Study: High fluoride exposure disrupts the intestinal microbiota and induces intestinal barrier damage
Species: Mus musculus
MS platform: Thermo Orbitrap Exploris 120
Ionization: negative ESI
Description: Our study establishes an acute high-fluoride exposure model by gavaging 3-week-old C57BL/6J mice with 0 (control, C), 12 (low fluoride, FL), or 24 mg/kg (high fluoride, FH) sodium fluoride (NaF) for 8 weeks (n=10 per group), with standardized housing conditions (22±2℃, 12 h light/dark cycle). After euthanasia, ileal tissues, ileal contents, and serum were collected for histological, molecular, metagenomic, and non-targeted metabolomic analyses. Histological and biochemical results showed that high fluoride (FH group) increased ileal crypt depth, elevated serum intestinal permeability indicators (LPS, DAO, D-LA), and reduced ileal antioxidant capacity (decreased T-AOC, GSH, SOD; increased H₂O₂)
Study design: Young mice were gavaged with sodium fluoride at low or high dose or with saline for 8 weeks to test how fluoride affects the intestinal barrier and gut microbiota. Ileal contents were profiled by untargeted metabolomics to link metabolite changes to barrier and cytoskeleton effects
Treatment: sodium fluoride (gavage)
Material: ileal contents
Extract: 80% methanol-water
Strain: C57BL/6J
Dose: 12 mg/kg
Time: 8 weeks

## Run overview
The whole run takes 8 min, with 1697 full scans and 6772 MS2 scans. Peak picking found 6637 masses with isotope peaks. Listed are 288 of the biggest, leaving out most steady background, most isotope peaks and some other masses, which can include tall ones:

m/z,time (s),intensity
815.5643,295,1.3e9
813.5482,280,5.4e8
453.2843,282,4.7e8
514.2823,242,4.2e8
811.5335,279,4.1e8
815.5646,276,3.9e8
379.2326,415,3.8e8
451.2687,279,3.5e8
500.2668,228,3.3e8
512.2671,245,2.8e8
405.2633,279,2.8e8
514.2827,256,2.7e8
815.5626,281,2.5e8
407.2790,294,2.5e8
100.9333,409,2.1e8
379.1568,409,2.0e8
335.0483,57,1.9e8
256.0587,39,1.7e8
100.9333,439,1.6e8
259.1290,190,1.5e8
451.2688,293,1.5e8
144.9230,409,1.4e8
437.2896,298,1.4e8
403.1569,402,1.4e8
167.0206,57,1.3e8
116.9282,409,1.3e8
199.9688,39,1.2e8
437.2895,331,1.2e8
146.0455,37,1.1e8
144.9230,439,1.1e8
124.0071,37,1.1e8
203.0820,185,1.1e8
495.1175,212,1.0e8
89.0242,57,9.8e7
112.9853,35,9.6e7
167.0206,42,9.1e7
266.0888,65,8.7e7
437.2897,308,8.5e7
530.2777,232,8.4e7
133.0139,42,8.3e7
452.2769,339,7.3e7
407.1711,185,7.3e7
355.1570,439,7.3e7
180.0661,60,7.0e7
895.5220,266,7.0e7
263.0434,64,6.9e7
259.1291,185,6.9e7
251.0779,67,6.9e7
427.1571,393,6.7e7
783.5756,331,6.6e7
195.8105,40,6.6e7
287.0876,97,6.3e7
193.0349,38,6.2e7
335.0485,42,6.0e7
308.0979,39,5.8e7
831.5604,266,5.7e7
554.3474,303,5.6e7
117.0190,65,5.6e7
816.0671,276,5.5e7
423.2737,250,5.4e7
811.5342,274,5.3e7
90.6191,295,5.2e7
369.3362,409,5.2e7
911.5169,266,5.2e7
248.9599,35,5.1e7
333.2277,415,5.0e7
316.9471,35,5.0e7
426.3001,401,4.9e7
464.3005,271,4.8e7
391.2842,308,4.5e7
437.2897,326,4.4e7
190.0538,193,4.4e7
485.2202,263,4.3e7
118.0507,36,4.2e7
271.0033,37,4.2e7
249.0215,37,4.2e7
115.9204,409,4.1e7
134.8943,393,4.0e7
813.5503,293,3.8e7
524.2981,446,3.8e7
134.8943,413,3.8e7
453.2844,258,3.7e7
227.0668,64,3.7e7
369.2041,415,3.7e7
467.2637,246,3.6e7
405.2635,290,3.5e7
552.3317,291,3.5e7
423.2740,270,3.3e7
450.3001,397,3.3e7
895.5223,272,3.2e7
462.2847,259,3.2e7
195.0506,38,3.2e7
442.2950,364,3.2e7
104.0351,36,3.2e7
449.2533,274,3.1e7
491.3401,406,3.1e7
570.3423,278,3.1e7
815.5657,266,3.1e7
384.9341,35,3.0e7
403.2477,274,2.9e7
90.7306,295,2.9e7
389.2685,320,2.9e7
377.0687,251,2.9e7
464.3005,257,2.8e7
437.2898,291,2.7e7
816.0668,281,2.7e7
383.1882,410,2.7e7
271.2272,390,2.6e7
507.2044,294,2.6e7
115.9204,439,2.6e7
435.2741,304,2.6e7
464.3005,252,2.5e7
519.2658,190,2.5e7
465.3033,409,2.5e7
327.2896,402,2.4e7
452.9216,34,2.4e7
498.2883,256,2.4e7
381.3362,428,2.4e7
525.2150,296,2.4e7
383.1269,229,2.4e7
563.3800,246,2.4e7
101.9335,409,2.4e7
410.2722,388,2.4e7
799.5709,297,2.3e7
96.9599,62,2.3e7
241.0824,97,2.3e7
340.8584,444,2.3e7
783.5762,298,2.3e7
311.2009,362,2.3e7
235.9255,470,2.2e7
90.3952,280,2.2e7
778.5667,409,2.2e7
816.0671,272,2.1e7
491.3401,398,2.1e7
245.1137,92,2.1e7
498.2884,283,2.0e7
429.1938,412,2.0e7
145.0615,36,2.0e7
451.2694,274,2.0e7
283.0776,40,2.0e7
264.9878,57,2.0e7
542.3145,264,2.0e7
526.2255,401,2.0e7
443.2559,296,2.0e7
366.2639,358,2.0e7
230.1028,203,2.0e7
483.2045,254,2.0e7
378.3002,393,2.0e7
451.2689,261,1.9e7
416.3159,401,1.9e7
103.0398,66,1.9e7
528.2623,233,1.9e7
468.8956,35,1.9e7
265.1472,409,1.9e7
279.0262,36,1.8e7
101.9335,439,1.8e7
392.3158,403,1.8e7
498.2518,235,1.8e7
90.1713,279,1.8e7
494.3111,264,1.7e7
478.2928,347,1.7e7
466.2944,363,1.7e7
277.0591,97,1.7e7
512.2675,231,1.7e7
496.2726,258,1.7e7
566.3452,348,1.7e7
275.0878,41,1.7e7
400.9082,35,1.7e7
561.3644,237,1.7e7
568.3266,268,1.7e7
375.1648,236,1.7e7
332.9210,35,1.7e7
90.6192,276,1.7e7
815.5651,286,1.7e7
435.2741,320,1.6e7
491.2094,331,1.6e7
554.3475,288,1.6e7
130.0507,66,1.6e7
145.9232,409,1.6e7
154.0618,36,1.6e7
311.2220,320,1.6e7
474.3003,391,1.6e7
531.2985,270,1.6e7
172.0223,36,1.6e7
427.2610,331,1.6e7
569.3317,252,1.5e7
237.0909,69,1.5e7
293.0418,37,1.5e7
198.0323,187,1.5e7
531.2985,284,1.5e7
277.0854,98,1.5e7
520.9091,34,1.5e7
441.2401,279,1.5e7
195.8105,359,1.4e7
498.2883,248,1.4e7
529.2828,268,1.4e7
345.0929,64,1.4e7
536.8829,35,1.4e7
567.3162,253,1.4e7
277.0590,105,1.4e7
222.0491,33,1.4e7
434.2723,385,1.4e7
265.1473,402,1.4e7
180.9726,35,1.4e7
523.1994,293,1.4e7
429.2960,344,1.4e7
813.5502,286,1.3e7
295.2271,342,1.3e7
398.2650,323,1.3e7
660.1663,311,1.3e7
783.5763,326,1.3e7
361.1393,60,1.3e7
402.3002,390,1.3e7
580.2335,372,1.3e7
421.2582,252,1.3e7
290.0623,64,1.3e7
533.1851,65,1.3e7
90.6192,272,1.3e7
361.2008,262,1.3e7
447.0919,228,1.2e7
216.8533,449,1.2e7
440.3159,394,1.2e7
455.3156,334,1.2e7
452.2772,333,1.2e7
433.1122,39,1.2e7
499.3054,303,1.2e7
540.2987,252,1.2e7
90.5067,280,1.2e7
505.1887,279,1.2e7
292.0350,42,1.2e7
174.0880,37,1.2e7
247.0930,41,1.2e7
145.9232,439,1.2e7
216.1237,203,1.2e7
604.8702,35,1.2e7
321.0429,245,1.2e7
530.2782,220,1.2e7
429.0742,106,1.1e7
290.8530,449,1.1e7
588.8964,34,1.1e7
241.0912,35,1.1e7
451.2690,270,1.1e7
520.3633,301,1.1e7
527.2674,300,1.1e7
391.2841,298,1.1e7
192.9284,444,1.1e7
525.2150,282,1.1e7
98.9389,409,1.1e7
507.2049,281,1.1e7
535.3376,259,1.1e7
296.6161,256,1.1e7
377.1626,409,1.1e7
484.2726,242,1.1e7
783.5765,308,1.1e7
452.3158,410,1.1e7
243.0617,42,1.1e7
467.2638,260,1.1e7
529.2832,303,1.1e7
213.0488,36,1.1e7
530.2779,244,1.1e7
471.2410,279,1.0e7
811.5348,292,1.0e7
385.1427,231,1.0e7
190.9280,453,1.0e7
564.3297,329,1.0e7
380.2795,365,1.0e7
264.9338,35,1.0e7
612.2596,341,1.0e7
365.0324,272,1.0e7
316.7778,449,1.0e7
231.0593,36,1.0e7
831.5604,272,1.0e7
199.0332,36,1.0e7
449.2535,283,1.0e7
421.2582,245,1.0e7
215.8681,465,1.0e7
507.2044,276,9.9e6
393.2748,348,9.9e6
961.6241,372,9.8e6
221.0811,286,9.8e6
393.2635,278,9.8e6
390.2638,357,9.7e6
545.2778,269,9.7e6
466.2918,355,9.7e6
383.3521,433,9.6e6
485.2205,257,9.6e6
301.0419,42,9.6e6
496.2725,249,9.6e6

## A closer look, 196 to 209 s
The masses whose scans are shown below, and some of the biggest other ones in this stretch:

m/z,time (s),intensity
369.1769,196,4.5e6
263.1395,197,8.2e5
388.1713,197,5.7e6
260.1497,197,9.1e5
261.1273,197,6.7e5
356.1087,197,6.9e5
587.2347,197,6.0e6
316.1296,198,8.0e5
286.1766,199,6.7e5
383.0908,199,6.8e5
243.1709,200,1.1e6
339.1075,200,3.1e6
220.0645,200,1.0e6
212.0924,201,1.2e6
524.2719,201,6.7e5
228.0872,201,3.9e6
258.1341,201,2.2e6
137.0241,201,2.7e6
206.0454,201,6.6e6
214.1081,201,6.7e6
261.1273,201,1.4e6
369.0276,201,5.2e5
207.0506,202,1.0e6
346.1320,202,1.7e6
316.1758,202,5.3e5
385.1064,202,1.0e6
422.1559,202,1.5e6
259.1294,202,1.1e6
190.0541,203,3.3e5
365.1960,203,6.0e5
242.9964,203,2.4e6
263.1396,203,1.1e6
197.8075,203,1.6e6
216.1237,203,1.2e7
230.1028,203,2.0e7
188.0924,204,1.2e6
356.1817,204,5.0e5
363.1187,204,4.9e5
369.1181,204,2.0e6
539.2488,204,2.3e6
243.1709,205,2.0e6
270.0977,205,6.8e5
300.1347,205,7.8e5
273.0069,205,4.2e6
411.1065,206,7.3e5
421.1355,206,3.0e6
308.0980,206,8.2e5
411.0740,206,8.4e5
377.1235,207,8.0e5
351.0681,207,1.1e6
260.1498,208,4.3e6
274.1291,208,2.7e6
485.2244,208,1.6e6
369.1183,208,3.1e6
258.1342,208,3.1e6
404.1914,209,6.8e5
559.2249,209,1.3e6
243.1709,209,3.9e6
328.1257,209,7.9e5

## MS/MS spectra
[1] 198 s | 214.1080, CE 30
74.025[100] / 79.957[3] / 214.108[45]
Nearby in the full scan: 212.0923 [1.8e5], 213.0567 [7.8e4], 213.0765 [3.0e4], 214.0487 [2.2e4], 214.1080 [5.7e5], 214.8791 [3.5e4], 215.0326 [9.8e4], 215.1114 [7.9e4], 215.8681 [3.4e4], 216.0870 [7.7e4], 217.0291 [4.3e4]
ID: Likely formula C10H17NO4 ([M-H]-, ion C10H16NO4-). Estimated probability 0.87. Class: Carboxylic acids and derivatives.
Fragment ions: 214.108 C10H16NO4- (precursor) | 74.025 C2H4NO2-

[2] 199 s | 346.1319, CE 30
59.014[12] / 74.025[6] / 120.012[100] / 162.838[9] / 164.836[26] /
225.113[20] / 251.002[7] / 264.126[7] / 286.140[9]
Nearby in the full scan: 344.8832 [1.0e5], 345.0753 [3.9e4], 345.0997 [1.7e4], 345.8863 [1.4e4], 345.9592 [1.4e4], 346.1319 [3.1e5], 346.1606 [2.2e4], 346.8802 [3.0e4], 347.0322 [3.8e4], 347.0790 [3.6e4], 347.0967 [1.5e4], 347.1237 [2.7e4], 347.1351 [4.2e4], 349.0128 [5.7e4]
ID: Candidate ion formulas, none certain: C15H24NO6S- 0.49.

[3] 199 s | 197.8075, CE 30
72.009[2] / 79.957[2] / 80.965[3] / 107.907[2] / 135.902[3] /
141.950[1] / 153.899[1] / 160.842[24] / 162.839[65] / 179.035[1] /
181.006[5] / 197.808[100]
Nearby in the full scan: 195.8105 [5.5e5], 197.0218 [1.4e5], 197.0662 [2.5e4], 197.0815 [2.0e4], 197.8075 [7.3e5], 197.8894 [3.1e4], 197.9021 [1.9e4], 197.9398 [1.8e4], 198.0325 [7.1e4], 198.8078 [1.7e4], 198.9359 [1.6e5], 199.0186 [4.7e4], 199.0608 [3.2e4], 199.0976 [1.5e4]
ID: Likely inorganic or metal-containing ion. Estimated probability 0.80.

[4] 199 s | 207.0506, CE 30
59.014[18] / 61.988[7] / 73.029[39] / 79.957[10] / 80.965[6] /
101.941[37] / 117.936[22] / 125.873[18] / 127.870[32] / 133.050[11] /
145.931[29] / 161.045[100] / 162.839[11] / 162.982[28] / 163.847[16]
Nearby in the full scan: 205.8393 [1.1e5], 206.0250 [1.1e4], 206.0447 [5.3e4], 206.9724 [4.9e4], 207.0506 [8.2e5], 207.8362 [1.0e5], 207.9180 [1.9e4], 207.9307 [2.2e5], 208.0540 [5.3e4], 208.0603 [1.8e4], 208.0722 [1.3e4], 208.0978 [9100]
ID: Ion formula C7H11O7-; adduct and structure open. Some main peaks are unassigned, so the spectrum may be mixed.

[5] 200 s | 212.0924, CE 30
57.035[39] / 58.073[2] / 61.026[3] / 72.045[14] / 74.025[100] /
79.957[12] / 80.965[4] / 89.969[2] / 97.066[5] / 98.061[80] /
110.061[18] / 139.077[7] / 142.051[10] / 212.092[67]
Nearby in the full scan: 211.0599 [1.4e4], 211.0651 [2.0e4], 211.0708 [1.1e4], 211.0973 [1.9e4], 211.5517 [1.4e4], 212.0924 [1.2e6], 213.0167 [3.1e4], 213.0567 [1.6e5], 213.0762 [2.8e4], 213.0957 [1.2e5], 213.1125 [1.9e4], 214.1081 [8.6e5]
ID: Ion formula C10H14NO4-; adduct and structure open. Estimated probability 1.00. Class: Carboxylic acids and derivatives. May be an in-source fragment.
Fragment ions: 212.092 C10H14NO4- (precursor) | 142.051 C6H8NO3- | 139.077 C8H11O2- | 110.061 C6H8NO- | 98.061 C5H8NO- | 97.066 C6H9O- | 74.025 C2H4NO2- | 72.045 C3H6NO- | 57.035 C3H5O-

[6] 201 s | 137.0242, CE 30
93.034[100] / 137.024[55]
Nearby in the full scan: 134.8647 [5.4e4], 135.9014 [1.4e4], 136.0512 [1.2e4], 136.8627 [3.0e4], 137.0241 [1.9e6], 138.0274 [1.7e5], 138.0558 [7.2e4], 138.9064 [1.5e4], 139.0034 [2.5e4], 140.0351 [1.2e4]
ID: Likely formula C7H6O3 ([M-H]-, ion C7H5O3-). Estimated probability 0.99.
Ranked candidates for C7H6O3 [M-H]-: Salicylic acid, O=C(O)c1ccccc1O (36%) | 4-Hydroxybenzoic acid, O=C(O)c1ccc(O)cc1 (20%) | 3-hydroxybenzoic acid, O=C(O)c1cccc(O)c1 (5%) | not listed (39%)
Fragment ions: 137.024 C7H5O3- (precursor) | 93.034 C6H5O-

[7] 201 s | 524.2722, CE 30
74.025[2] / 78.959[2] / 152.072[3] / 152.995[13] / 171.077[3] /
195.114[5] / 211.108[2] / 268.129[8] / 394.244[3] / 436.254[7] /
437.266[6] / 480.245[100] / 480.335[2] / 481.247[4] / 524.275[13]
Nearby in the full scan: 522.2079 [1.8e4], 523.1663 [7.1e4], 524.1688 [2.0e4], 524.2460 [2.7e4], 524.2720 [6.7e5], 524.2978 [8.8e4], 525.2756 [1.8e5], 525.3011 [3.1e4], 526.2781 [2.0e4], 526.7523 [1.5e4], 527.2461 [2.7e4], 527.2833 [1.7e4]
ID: Likely formula C24H39N5O8 ([M-H]-, ion C24H38N5O8-). Estimated probability 0.96.
Fragment ions: 524.275 C24H38N5O8- (precursor) | 480.245 C22H34N5O7- | 436.254 C21H34N5O5- | 268.129 C12H18N3O4- | 195.114 C10H15N2O2-

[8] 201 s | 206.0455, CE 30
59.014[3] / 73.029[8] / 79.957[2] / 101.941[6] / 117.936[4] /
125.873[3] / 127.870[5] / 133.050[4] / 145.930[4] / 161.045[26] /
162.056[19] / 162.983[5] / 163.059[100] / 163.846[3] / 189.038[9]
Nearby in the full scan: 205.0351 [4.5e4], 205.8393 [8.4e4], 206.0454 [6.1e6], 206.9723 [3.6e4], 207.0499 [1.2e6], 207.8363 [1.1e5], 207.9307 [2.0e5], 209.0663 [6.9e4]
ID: Ion formula probably C10H8NO4-. Some main peaks are unassigned, so the spectrum may be mixed.

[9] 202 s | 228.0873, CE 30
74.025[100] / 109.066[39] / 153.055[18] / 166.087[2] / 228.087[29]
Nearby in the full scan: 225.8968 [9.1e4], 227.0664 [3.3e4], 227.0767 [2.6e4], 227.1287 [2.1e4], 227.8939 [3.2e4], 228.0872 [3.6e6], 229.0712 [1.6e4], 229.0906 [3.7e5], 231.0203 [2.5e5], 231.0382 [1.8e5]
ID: Tentatively the lipid FA 8:2;O2 amide of glycine (C10H15NO5, [M-H]-). Estimated probability 0.57.
Fragment ions: 228.087 C10H14NO5- (precursor) | 153.055 C8H9O3- | 109.066 C7H9O- | 74.025 C2H4NO2-

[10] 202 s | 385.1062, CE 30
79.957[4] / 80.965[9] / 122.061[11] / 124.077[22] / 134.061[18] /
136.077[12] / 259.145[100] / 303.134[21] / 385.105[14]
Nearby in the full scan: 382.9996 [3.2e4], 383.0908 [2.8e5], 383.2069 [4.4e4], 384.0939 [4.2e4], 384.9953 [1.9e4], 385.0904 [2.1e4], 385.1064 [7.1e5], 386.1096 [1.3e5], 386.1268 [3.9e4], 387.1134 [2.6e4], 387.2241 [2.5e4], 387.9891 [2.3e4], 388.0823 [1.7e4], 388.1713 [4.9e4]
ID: Candidate ion formulas, none certain: C16H21N2O7S- 0.68. If right, neutral C16H22N2O7S, [M-H]-. If C16H21N2O7S-: assigned product ions: 303.134 C16H19N2O4-, 259.145 C15H19N2O2-, 136.077 C8H10NO-, 134.061 C8H8NO-, 124.077 C7H10NO-, 122.061 C7H8NO-, 80.965 HO3S-.

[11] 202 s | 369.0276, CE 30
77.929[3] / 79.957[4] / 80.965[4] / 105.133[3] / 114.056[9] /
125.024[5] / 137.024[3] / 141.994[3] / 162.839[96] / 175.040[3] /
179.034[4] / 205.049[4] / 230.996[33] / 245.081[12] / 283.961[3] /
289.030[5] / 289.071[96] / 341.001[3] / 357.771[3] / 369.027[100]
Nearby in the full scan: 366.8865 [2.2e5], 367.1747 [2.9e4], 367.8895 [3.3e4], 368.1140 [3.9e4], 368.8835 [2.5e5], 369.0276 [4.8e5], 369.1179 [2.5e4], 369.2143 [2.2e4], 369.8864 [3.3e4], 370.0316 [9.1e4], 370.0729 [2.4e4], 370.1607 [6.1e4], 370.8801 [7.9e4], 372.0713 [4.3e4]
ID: Losses from the precursor: SO3 to 289.071.

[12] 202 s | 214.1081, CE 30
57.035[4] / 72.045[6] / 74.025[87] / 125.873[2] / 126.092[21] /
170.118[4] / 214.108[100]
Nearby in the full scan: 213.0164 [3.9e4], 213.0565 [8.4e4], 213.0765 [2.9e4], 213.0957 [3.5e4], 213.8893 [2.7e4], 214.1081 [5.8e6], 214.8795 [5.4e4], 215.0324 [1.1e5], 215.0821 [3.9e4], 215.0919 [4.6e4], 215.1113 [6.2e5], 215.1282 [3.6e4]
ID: Likely formula C10H17NO4 ([M-H]-, ion C10H16NO4-). Estimated probability 0.98. Class: Carboxylic acids and derivatives.
Fragment ions: 214.108 C10H16NO4- (precursor) | 170.118 C9H16NO2- | 126.092 C7H12NO- | 74.025 C2H4NO2- | 72.045 C3H6NO- | 57.035 C3H5O-

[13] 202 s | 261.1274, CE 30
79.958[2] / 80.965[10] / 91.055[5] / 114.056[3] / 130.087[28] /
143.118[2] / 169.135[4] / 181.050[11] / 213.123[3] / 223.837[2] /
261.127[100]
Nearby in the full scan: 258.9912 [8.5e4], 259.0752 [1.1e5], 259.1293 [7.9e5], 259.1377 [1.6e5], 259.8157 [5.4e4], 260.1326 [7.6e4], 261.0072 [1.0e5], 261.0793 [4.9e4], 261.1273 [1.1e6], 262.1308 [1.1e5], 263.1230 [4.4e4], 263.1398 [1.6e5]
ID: Tentatively Leu-met, CSCCC(NC(=O)C(N)CC(C)C)C(=O)O or a related isomer (C11H22N2O3S, [M-H]-). Estimated probability 0.50. Class: Carboxylic acids and derivatives. This scan alone may not settle the call.
Ranked candidates for C11H22N2O3S [M-H]-: H-Ile-Met-OH, CCC(C)C(N)C(=O)NC(CCSC)C(=O)O (16%) | Leu-met, CSCCC(NC(=O)C(N)CC(C)C)C(=O)O (16%) | not listed (68%)
Fragment ions: 261.127 C11H21N2O3S- (precursor) | 213.123 C10H17N2O3- | 169.135 C9H17N2O- | 143.118 C7H15N2O- | 130.087 C6H12NO2- | 114.056 C5H8NO2- | 91.055 C7H7- | 80.965 HO3S-

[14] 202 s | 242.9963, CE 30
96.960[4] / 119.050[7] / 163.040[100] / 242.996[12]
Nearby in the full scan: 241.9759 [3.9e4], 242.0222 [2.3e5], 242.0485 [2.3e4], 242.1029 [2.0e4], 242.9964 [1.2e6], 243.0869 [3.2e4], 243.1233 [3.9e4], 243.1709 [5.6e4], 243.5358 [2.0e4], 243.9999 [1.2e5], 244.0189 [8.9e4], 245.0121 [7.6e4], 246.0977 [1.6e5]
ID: Likely formula C9H8O6S ([M-H]-, ion C9H7O6S-). Estimated probability 0.99. Class: Cinnamic acids and derivatives.
Fragment ions: 242.996 C9H7O6S- (precursor) | 163.040 C9H7O3- | 119.050 C8H7O- | 96.960 HO4S-

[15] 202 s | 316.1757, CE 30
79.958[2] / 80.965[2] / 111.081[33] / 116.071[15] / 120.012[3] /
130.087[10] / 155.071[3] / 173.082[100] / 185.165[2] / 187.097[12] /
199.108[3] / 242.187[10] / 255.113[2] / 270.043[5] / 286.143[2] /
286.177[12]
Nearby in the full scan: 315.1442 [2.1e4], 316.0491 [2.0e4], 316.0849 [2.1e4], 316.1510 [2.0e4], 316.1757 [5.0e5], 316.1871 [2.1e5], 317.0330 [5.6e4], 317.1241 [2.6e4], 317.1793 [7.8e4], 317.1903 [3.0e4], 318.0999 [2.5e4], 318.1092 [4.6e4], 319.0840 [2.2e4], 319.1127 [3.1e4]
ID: Likely formula C15H27NO6 ([M-H]-, ion C15H26NO6-). Estimated probability 0.97.
Fragment ions: 187.097 C9H15O4- | 173.082 C8H13O4- | 130.087 C6H12NO2- | 116.071 C5H10NO2- | 111.081 C7H11O-

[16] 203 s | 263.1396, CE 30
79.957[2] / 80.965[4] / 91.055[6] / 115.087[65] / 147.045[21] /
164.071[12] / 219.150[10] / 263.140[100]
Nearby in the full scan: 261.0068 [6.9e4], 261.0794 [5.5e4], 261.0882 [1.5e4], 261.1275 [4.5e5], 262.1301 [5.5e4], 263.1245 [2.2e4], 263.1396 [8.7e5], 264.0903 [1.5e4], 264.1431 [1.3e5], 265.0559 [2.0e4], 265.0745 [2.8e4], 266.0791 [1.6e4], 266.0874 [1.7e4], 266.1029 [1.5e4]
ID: [M-H]- of Valylphenylalanine (C14H20N2O3); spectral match. c1cccc(CC(NC(=O)C(N)C(C)C)C(=O)O)c1. (Organic acids and derivatives > Carboxylic acids and derivatives).
Fragment ions: 263.140 C14H19N2O3- (precursor) | 219.150 C13H19N2O- | 164.071 C9H10NO2- | 147.045 C9H7O2- | 115.087 C5H11N2O- | 91.055 C7H7-

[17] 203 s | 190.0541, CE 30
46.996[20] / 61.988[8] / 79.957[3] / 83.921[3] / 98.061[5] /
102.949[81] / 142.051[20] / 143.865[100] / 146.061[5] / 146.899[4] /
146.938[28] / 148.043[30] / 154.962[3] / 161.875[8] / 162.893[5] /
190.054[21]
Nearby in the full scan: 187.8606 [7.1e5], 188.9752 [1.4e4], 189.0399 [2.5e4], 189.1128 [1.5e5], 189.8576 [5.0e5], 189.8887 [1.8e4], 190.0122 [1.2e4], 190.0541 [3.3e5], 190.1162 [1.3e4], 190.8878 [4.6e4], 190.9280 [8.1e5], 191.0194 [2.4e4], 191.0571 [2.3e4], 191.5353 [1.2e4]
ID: Ion formula C7H12NO3S-; adduct and structure open. Some main peaks are unassigned, so the spectrum may be mixed. The spectrum may be mixed.

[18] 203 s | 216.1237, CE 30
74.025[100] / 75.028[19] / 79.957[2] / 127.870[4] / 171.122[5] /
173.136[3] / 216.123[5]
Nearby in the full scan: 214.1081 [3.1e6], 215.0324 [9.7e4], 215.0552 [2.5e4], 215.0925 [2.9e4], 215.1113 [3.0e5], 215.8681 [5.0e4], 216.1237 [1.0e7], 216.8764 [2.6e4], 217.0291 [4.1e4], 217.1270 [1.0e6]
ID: Ion formula C10H18NO4-; adduct and structure open. Estimated probability 1.00. Class: Carboxylic acids and derivatives.
Fragment ions: 216.123 C10H18NO4- (precursor) | 74.025 C2H4NO2-

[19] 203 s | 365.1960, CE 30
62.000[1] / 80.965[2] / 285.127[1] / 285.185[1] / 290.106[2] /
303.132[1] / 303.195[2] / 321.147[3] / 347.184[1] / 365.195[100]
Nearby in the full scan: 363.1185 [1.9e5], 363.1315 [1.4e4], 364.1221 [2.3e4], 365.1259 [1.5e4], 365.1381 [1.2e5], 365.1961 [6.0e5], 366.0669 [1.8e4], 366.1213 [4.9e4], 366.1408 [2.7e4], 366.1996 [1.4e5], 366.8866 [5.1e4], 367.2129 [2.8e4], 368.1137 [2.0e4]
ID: Ion formula probably C20H29O6-.

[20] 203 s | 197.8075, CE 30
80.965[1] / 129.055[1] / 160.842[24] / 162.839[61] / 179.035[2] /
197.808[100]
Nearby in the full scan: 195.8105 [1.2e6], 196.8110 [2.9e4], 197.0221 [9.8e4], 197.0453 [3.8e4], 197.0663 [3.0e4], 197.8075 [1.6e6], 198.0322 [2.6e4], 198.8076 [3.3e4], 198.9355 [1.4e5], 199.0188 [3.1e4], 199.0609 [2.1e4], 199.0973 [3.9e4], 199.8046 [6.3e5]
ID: Likely inorganic or metal-containing ion. Estimated probability 0.80.

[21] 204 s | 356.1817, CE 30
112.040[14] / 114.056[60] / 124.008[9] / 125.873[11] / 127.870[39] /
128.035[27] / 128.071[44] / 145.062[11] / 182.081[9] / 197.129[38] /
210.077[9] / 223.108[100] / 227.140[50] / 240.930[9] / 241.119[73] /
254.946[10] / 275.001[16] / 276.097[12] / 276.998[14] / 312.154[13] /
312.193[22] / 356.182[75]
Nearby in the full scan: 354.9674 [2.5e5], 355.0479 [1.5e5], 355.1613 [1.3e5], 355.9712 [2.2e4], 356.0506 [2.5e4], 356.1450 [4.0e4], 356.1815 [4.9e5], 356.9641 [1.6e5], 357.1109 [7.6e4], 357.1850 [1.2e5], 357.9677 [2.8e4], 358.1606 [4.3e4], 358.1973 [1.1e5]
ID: Likely formula C16H27N3O6 ([M-H]-, ion C16H26N3O6-). Estimated probability 0.97. Class: Carboxylic acids and derivatives.
Ranked candidates for C16H27N3O6 [M-H]-: Glu-Leu-Pro, CC(C)CC(NC(=O)C(N)CCC(=O)O)C(=O)N1CCCC1C(=O)O (9%) | Glu-Ile-Pro, CCC(C)C(NC(=O)C(N)CCC(=O)O)C(=O)N1CCCC1C(=O)O (6%) | not listed (85%)
Fragment ions: 356.182 C16H26N3O6- (precursor) | 241.119 C11H17N2O4- | 227.140 C11H19N2O3- | 223.108 C11H15N2O3- | 210.077 C10H12NO4- | 197.129 C10H17N2O2- | 182.081 C9H12NO3- | 145.062 C5H9N2O3- | 128.071 C6H10NO2- | 128.035 C5H6NO3- | 114.056 C5H8NO2- | 112.040 C5H6NO2-

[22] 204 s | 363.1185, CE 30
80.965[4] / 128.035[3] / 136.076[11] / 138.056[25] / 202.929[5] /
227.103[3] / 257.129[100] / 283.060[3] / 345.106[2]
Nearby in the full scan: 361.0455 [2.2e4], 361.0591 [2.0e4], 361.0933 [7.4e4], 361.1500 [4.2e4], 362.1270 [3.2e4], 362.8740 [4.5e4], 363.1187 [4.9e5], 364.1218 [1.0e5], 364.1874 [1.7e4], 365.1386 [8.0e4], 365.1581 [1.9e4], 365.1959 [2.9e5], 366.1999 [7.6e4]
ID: Ion formula probably C17H19N2O7-. Estimated probability 0.57.
Fragment ions: 257.129 C15H17N2O2- | 138.056 C7H8NO2- | 136.076 C8H10NO-

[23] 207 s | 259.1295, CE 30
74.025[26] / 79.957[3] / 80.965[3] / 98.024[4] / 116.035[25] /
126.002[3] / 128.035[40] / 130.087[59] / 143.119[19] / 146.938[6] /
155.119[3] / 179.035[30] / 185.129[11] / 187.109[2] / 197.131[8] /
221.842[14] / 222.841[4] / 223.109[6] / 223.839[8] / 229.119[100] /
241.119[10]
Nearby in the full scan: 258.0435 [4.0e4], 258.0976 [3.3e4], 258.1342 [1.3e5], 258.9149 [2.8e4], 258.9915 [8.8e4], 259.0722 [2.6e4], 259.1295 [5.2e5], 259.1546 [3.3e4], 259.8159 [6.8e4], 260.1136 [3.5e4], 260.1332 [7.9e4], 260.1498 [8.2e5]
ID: Ion formula C11H19N2O5-; adduct and structure open. Estimated probability 0.97. Class: Carboxylic acids and derivatives. This scan alone may not settle the call.
Fragment ions: 241.119 C11H17N2O4- | 229.119 C10H17N2O4- | 223.109 C11H15N2O3- | 185.129 C9H17N2O2- | 143.119 C7H15N2O- | 130.087 C6H12NO2- | 128.035 C5H6NO3- | 116.035 C4H6NO3- | 98.024 C4H4NO2- | 74.025 C2H4NO2-

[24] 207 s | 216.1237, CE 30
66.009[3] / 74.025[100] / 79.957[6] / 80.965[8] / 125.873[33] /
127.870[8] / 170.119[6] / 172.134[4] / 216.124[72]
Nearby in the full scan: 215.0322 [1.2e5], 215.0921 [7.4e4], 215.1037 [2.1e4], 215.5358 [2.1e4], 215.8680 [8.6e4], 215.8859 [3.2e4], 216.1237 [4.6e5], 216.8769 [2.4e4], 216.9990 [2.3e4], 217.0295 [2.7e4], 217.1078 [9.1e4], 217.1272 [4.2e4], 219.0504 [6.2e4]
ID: Ion formula C10H18NO4-; adduct and structure open. Estimated probability 0.97. Class: Carboxylic acids and derivatives. This scan alone may not settle the call.
Fragment ions: 216.124 C10H18NO4- (precursor) | 170.119 C9H16NO2- | 74.025 C2H4NO2-

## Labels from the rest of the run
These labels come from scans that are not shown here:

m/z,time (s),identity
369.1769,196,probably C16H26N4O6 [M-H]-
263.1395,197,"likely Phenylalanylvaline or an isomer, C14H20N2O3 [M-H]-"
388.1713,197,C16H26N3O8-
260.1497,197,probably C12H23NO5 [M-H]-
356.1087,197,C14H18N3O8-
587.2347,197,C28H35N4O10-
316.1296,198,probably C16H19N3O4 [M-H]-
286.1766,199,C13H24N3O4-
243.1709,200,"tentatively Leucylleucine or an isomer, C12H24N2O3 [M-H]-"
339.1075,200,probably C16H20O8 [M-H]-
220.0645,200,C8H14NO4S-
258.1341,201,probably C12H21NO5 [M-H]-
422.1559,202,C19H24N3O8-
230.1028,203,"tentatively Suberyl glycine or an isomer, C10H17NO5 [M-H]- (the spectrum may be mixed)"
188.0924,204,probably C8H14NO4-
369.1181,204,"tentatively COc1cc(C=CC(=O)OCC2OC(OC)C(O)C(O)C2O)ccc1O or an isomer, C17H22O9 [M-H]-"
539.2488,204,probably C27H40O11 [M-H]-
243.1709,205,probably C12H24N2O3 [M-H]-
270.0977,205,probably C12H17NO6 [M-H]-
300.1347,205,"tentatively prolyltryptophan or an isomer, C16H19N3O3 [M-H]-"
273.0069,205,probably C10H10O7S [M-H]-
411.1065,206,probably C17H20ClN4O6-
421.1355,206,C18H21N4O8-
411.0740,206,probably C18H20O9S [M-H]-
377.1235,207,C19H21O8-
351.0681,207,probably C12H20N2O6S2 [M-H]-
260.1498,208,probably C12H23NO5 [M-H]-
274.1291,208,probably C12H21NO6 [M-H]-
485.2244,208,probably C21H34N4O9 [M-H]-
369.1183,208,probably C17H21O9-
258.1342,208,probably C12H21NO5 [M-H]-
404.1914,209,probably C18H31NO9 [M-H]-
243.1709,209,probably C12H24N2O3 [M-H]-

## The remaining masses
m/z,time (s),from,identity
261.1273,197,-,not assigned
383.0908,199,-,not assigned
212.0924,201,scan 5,C10H14NO4-
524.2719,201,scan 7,probably C24H39N5O8 [M-H]-
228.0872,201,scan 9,"tentatively FA 8:2;O2 amide of glycine, C10H15NO5 [M-H]-"
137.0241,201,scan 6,probably C7H6O3 [M-H]-
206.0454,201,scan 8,tentatively C10H8NO4- (the spectrum may be mixed)
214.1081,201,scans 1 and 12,probably C10H17NO4 [M-H]-
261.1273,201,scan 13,"tentatively Leu-met or an isomer, C11H22N2O3S [M-H]-"
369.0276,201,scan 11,not assigned
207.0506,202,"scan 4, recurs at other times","probably C7H11O7- (the spectrum may be mixed) (perhaps background, or a peak's tail)"
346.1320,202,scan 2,not assigned
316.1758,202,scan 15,probably C15H27NO6 [M-H]-
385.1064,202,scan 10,not assigned
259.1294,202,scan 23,probably C11H19N2O5-
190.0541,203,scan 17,probably C7H12NO3S- (the spectrum may be mixed)
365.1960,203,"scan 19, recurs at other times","tentatively C20H29O6- (perhaps background, or a peak's tail)"
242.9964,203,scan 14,probably C9H8O6S [M-H]-
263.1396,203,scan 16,"putatively Valylphenylalanine, C14H20N2O3 [M-H]-"
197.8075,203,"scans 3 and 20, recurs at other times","probably an inorganic or metal-containing ion (perhaps background, or a peak's tail)"
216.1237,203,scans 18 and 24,C10H18NO4-
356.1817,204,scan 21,probably C16H27N3O6 [M-H]-
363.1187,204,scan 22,tentatively C17H19N2O7-
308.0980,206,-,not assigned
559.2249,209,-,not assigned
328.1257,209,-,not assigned